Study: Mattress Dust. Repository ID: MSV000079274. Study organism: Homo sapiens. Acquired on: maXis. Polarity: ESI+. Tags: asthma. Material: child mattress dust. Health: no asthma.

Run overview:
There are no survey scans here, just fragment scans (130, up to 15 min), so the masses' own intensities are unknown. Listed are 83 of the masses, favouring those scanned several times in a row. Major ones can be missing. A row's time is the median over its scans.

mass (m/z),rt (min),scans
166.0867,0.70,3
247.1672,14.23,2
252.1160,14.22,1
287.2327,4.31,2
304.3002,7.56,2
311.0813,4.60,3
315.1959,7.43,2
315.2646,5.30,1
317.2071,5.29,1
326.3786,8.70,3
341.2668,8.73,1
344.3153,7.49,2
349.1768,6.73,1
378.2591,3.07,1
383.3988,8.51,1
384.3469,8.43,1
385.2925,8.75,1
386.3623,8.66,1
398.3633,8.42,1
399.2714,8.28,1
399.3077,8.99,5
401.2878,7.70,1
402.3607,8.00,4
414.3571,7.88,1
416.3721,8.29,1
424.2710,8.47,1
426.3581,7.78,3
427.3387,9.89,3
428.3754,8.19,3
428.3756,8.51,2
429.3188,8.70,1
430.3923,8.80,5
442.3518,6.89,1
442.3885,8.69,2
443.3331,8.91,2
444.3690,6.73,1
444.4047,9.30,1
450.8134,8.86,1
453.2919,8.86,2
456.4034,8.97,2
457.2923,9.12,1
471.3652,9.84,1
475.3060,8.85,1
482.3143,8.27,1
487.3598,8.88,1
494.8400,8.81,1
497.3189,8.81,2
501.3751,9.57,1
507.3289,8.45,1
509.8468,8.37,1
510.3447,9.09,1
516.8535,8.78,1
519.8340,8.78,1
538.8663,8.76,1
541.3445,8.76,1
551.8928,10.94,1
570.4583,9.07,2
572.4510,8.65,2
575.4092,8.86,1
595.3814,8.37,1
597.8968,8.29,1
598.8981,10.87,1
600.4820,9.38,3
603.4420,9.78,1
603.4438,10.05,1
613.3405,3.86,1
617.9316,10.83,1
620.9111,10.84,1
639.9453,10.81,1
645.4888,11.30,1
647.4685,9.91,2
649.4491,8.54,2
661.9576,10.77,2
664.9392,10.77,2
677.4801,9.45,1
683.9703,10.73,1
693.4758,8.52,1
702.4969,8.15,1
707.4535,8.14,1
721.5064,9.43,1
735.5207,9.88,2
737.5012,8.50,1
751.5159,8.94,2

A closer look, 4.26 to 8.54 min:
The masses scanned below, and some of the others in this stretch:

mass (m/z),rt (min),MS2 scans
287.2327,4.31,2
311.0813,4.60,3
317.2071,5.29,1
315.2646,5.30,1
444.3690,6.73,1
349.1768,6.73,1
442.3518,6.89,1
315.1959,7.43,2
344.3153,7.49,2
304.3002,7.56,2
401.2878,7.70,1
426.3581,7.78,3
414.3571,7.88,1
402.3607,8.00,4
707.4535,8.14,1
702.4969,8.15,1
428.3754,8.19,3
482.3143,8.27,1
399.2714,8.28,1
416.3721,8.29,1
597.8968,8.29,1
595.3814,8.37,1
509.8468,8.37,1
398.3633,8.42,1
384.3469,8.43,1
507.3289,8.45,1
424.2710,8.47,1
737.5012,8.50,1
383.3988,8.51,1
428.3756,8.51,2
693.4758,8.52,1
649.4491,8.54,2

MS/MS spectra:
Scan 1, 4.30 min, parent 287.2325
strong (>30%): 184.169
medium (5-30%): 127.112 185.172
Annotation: [M+H]+ of C15H30N2O3, probably carboxymethyl-dimethyl-[3-(octanoylamino)propyl]azanium, CCCCCCCC(=O)NCCC[N+](C)(C)CC(=O)[O-]. Confidence 0.82.
Annotated peaks: 184.169 C11H22NO+ from *CCCNC(=O)CCCCCCC; 127.112 C8H15O+ from *C(=O)CCCCCCC
Possible structures for C15H30N2O3 [M+H]+ (probability): 0.82 carboxymethyl-dimethyl-[3-(octanoylamino)propyl]azanium, CCCCCCCC(=O)NCCC[N+](C)(C)CC(=O)[O-]; 0.18 not listed

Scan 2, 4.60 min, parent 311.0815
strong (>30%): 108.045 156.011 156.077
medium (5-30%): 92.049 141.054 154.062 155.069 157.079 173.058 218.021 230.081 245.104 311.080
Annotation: [M+H]+ of C12H14N4O4S, probably Sulfadimethoxine, COc1cc(NS(=O)(=O)c2ccc(N)cc2)nc(OC)n1. Confidence 0.78. Likely class: Benzene and substituted derivatives.
Annotated peaks: 311.080 C12H15N4O4S+ precursor; 245.104 C12H13N4O2+ loss of H2O2S; 156.077 C6H10N3O2+ from *Nc1cc(OC)nc(OC)n1; 156.011 C6H6NO2S+ from *S(=O)(=O)c1ccc(N)cc1; 155.069 C8H11O3+; 154.062 C6H8N3O2+ from *Nc1cc(OC)nc(OC)n1; 141.054 C7H9O3+; 108.045 C6H6NO+; 92.049 C6H6N+ from *c1ccc(N)cc1
Possible structures for C12H14N4O4S [M+H]+ (probability): 0.78 Sulfadimethoxine, COc1cc(NS(=O)(=O)c2ccc(N)cc2)nc(OC)n1; 0.09 sulphamoprine, COc1cc(OC)nc(NS(=O)(=O)c2ccc(N)cc2)n1; 0.05 Sulfadoxine, COc1ncnc(NS(=O)(=O)c2ccc(N)cc2)c1OC; 0.08 not listed

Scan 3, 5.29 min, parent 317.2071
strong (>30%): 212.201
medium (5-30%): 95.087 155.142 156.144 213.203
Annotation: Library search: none. Formula candidates: C15H29N2O5+ 0.30. By mass alone: 95.087 C7H11+.

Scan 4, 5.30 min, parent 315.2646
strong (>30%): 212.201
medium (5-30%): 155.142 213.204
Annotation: [M+H]+ of C17H34N2O3; best candidate, uncertain: 2-[3-(decanoylamino)propyl-dimethylazaniumyl]acetate, CCCCCCCCCC(=O)NCCC[N+](C)(C)CC(=O)[O-]. Confidence 0.54.
Annotated peaks: 212.201 C13H26NO+; 155.142 C10H19O+
Possible structures for C17H34N2O3 [M+H]+ (probability): 0.54 2-[3-(decanoylamino)propyl-dimethylazaniumyl]acetate, CCCCCCCCCC(=O)NCCC[N+](C)(C)CC(=O)[O-]; 0.46 not listed

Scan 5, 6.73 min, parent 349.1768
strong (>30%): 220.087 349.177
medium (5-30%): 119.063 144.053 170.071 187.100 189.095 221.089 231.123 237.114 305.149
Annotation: [M+H]+ of C19H20N6O, probably c1ccc(Nc2nc(Nc3ccccc3)nc(N3CCOCC3)n2)cc1. Confidence 0.78. Likely class: Triazines.
Annotated peaks: 349.177 C19H21N6O+ precursor; 305.149 C17H17N6+ loss of C2H4O; 237.114 C14H13N4+; 231.123 C12H15N4O+; 220.087 C14H10N3+; 170.071 C10H8N3+
Possible structures for C19H20N6O [M+H]+ (probability): 0.78 c1ccc(Nc2nc(Nc3ccccc3)nc(N3CCOCC3)n2)cc1; 0.22 not listed

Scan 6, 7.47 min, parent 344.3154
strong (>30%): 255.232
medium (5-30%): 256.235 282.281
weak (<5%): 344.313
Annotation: Tentative composition C20H42NO3+. Confidence 0.74.
Annotated peaks: 344.313 C20H42NO3+ precursor; 282.281 C18H36NO+ loss of C2H6O2; 255.232 C16H31O2+ loss of C4H11NO

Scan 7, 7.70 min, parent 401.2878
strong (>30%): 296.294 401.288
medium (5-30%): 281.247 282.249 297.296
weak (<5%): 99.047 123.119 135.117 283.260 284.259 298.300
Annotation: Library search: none. No formula scored well. By mass alone: 135.117 C10H15+, 123.119 C9H15+.

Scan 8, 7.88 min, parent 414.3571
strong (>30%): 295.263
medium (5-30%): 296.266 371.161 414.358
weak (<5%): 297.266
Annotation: Tentative composition C24H48NO4+. Confidence 0.78.
Annotated peaks: 414.358 C24H48NO4+ precursor; 295.263 C19H35O2+
Possible structures for C24H48NO4 [M]+ (probability): 0.12 2-(3-acetyloxyheptadecanoyloxy)ethyl-trimethylazanium, CCCCCCCCCCCCCCC(CC(=O)OCC[N+](C)(C)C)OC(C)=O; 0.88 not listed

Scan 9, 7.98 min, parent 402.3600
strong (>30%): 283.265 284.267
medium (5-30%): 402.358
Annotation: Likely 2-hexadecanoyloxyethyl-bis(2-hydroxyethyl)-methylazanium, CCCCCCCCCCCCCCCC(=O)OCC[N+](C)(CCO)CCO or a close isomer (C23H48NO4, [M]+). Confidence 0.70.
Annotated peaks: 402.358 C23H48NO4+ precursor; 283.265 C18H35O2+

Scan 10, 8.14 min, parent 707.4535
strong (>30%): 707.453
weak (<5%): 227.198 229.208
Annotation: Tentative composition C34H68NaO13+. A better scan would help confirm this.

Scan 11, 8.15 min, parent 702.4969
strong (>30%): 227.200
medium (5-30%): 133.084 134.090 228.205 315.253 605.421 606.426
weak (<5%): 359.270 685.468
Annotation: Tentatively CCCCCCCCCCCC(=O)OCCOCCOCCOCCOCCOCCOCCOCCOCCOCCOCCO or a related isomer (C34H68O13, [M+NH4]+). Confidence 0.67.
Annotated peaks: 685.468 C34H69O13+ loss of NH3; 605.421 C32H61O10+; 359.270 C27H35+; 315.253 C18H35O4+; 227.200 C14H27O2+; 133.084 C6H13O3+

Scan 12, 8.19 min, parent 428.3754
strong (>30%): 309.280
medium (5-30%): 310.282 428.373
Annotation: Tentatively CCCCCCCCC=CCCCCCCCC(=O)OCC[N+](C)(CCO)CCO or a related isomer (C25H50NO4, [M]+). Confidence 0.59.
Annotated peaks: 428.373 C25H50NO4+ precursor; 309.280 C20H37O2+

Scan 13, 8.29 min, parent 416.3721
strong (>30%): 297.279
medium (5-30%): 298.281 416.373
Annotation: Tentative composition C24H50NO4+. Confidence 0.75.
Annotated peaks: 416.373 C24H50NO4+ precursor; 297.279 C19H37O2+
Possible structures for C24H50NO4 [M]+ (probability): 0.11 CCCCCCCCCCCCCCCCC(=O)OCC[N+](C)(CCO)CCO (in silico); 0.89 not listed

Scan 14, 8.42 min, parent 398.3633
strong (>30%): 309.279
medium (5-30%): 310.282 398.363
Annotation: Tentatively CCCCCCCCC=CCCCCCCCC(=O)OCC[N+](C)(C)CCO or a related isomer (C24H48NO3, [M]+). Confidence 0.58. Likely class: Fatty Acyls.
Annotated peaks: 398.363 C24H48NO3+ precursor; 309.279 C20H37O2+ loss of C4H11NO

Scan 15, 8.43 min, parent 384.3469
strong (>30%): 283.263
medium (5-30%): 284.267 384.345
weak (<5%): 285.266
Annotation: Tentative composition C23H46NO3+. Confidence 0.85.
Annotated peaks: 384.345 C23H46NO3+ precursor; 283.263 C18H35O2+

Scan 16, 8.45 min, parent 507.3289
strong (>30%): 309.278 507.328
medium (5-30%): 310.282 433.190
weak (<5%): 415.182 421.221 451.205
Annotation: [M+H]+ of C29H46O7, probably CCCCCCCC(=O)OC1CCC2(C)OC2C(O)C2=C(C)C(=O)OC2(OC)CC(C)=CCCC1C. A better scan would help confirm this. Confidence 0.82.
Annotated peaks: 507.328 C29H47O7+ precursor; 421.221 C23H33O7+ loss of C6H14; 309.278 C20H37O2+
Possible structures for C29H46O7 [M+H]+ (probability): 0.82 CCCCCCCC(=O)OC1CCC2(C)OC2C(O)C2=C(C)C(=O)OC2(OC)CC(C)=CCCC1C; 0.18 not listed

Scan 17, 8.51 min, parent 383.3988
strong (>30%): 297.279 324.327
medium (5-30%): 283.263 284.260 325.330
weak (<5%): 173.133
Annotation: Tentatively trimethyl-[3-(octadecanoylamino)propyl]azanium, CCCCCCCCCCCCCCCCCC(=O)NCCC[N+](C)(C)C or a related isomer (C24H51N2O, [M]+). Confidence 0.51. Likely class: Fatty Acyls.
Annotated peaks: 324.327 C21H42NO+ loss of C3H9N
Possible structures for C24H51N2O [M]+ (probability): 0.42 trimethyl-[3-(octadecanoylamino)propyl]azanium, CCCCCCCCCCCCCCCCCC(=O)NCCC[N+](C)(C)C; 0.04 trimethyl-[2-[methyl(octadecanoyl)amino]ethyl]azanium, CCCCCCCCCCCCCCCCCC(=O)N(C)CC[N+](C)(C)C; 0.54 not listed

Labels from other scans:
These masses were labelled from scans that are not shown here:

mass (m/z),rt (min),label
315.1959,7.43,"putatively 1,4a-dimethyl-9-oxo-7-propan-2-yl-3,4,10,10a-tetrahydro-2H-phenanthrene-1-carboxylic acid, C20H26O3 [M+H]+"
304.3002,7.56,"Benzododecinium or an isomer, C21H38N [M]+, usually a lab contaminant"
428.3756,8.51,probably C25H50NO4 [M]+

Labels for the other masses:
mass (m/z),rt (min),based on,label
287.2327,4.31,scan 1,"likely carboxymethyl-dimethyl-[3-(octanoylamino)propyl]azanium, C15H30N2O3 [M+H]+, usually a lab contaminant"
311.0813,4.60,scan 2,"likely Sulfadimethoxine, C12H14N4O4S [M+H]+, often an added standard"
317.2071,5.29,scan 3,unlabelled
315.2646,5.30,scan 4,"tentatively 2-[3-(decanoylamino)propyl-dimethylazaniumyl]acetate, C17H34N2O3 [M+H]+, usually a lab contaminant"
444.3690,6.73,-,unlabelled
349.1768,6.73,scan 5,"likely c1ccc(Nc2nc(Nc3ccccc3)nc(N3CCOCC3)n2)cc1, C19H20N6O [M+H]+, usually a lab contaminant"
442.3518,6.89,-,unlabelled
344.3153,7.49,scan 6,tentatively C20H42NO3+
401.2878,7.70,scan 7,unlabelled
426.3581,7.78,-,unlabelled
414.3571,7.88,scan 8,tentatively C24H48NO4+
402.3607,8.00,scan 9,"likely 2-hexadecanoyloxyethyl-bis(2-hydroxyethyl)-methylazanium or an isomer, C23H48NO4 [M]+, usually a lab contaminant"
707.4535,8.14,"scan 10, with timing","probably [M+Na]+ of the molecule that gives 702.4969 (C34H68O13), usually a lab contaminant"
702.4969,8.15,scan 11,"tentatively CCCCCCCCCCCC(=O)OCCOCCOCCOCCOCCOCCOCCOCCOCCOCCOCCO or an isomer, C34H68O13 [M+NH4]+, usually a lab contaminant"
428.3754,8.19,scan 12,"tentatively CCCCCCCCC=CCCCCCCCC(=O)OCC[N+](C)(CCO)CCO or an isomer, C25H50NO4 [M]+, usually a lab contaminant"
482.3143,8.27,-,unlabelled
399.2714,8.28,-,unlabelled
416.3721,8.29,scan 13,tentatively C24H50NO4+
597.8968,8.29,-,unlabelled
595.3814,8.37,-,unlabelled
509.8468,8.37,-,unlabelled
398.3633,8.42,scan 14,"tentatively CCCCCCCCC=CCCCCCCCC(=O)OCC[N+](C)(C)CCO or an isomer, C24H48NO3 [M]+, usually a lab contaminant"
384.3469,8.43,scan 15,tentatively C23H46NO3+
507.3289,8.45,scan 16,"likely CCCCCCCC(=O)OC1CCC2(C)OC2C(O)C2=C(C)C(=O)OC2(OC)CC(C)=CCCC1C, C29H46O7 [M+H]+"
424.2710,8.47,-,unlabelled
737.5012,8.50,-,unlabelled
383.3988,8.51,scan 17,"tentatively trimethyl-[3-(octadecanoylamino)propyl]azanium or an isomer, C24H51N2O [M]+"
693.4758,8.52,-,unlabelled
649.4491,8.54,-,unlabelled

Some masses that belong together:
- At 8.15 min, 2 masses probably come from one molecule, tentatively CCCCCCCCCCCC(=O)OCCOCCOCCOCCOCCOCCOCCOCCOCCOCCOCCO or an isomer (C34H68O13), usually a lab contaminant: 702.4969 [M+NH4]+ and 707.4535 [M+Na]+.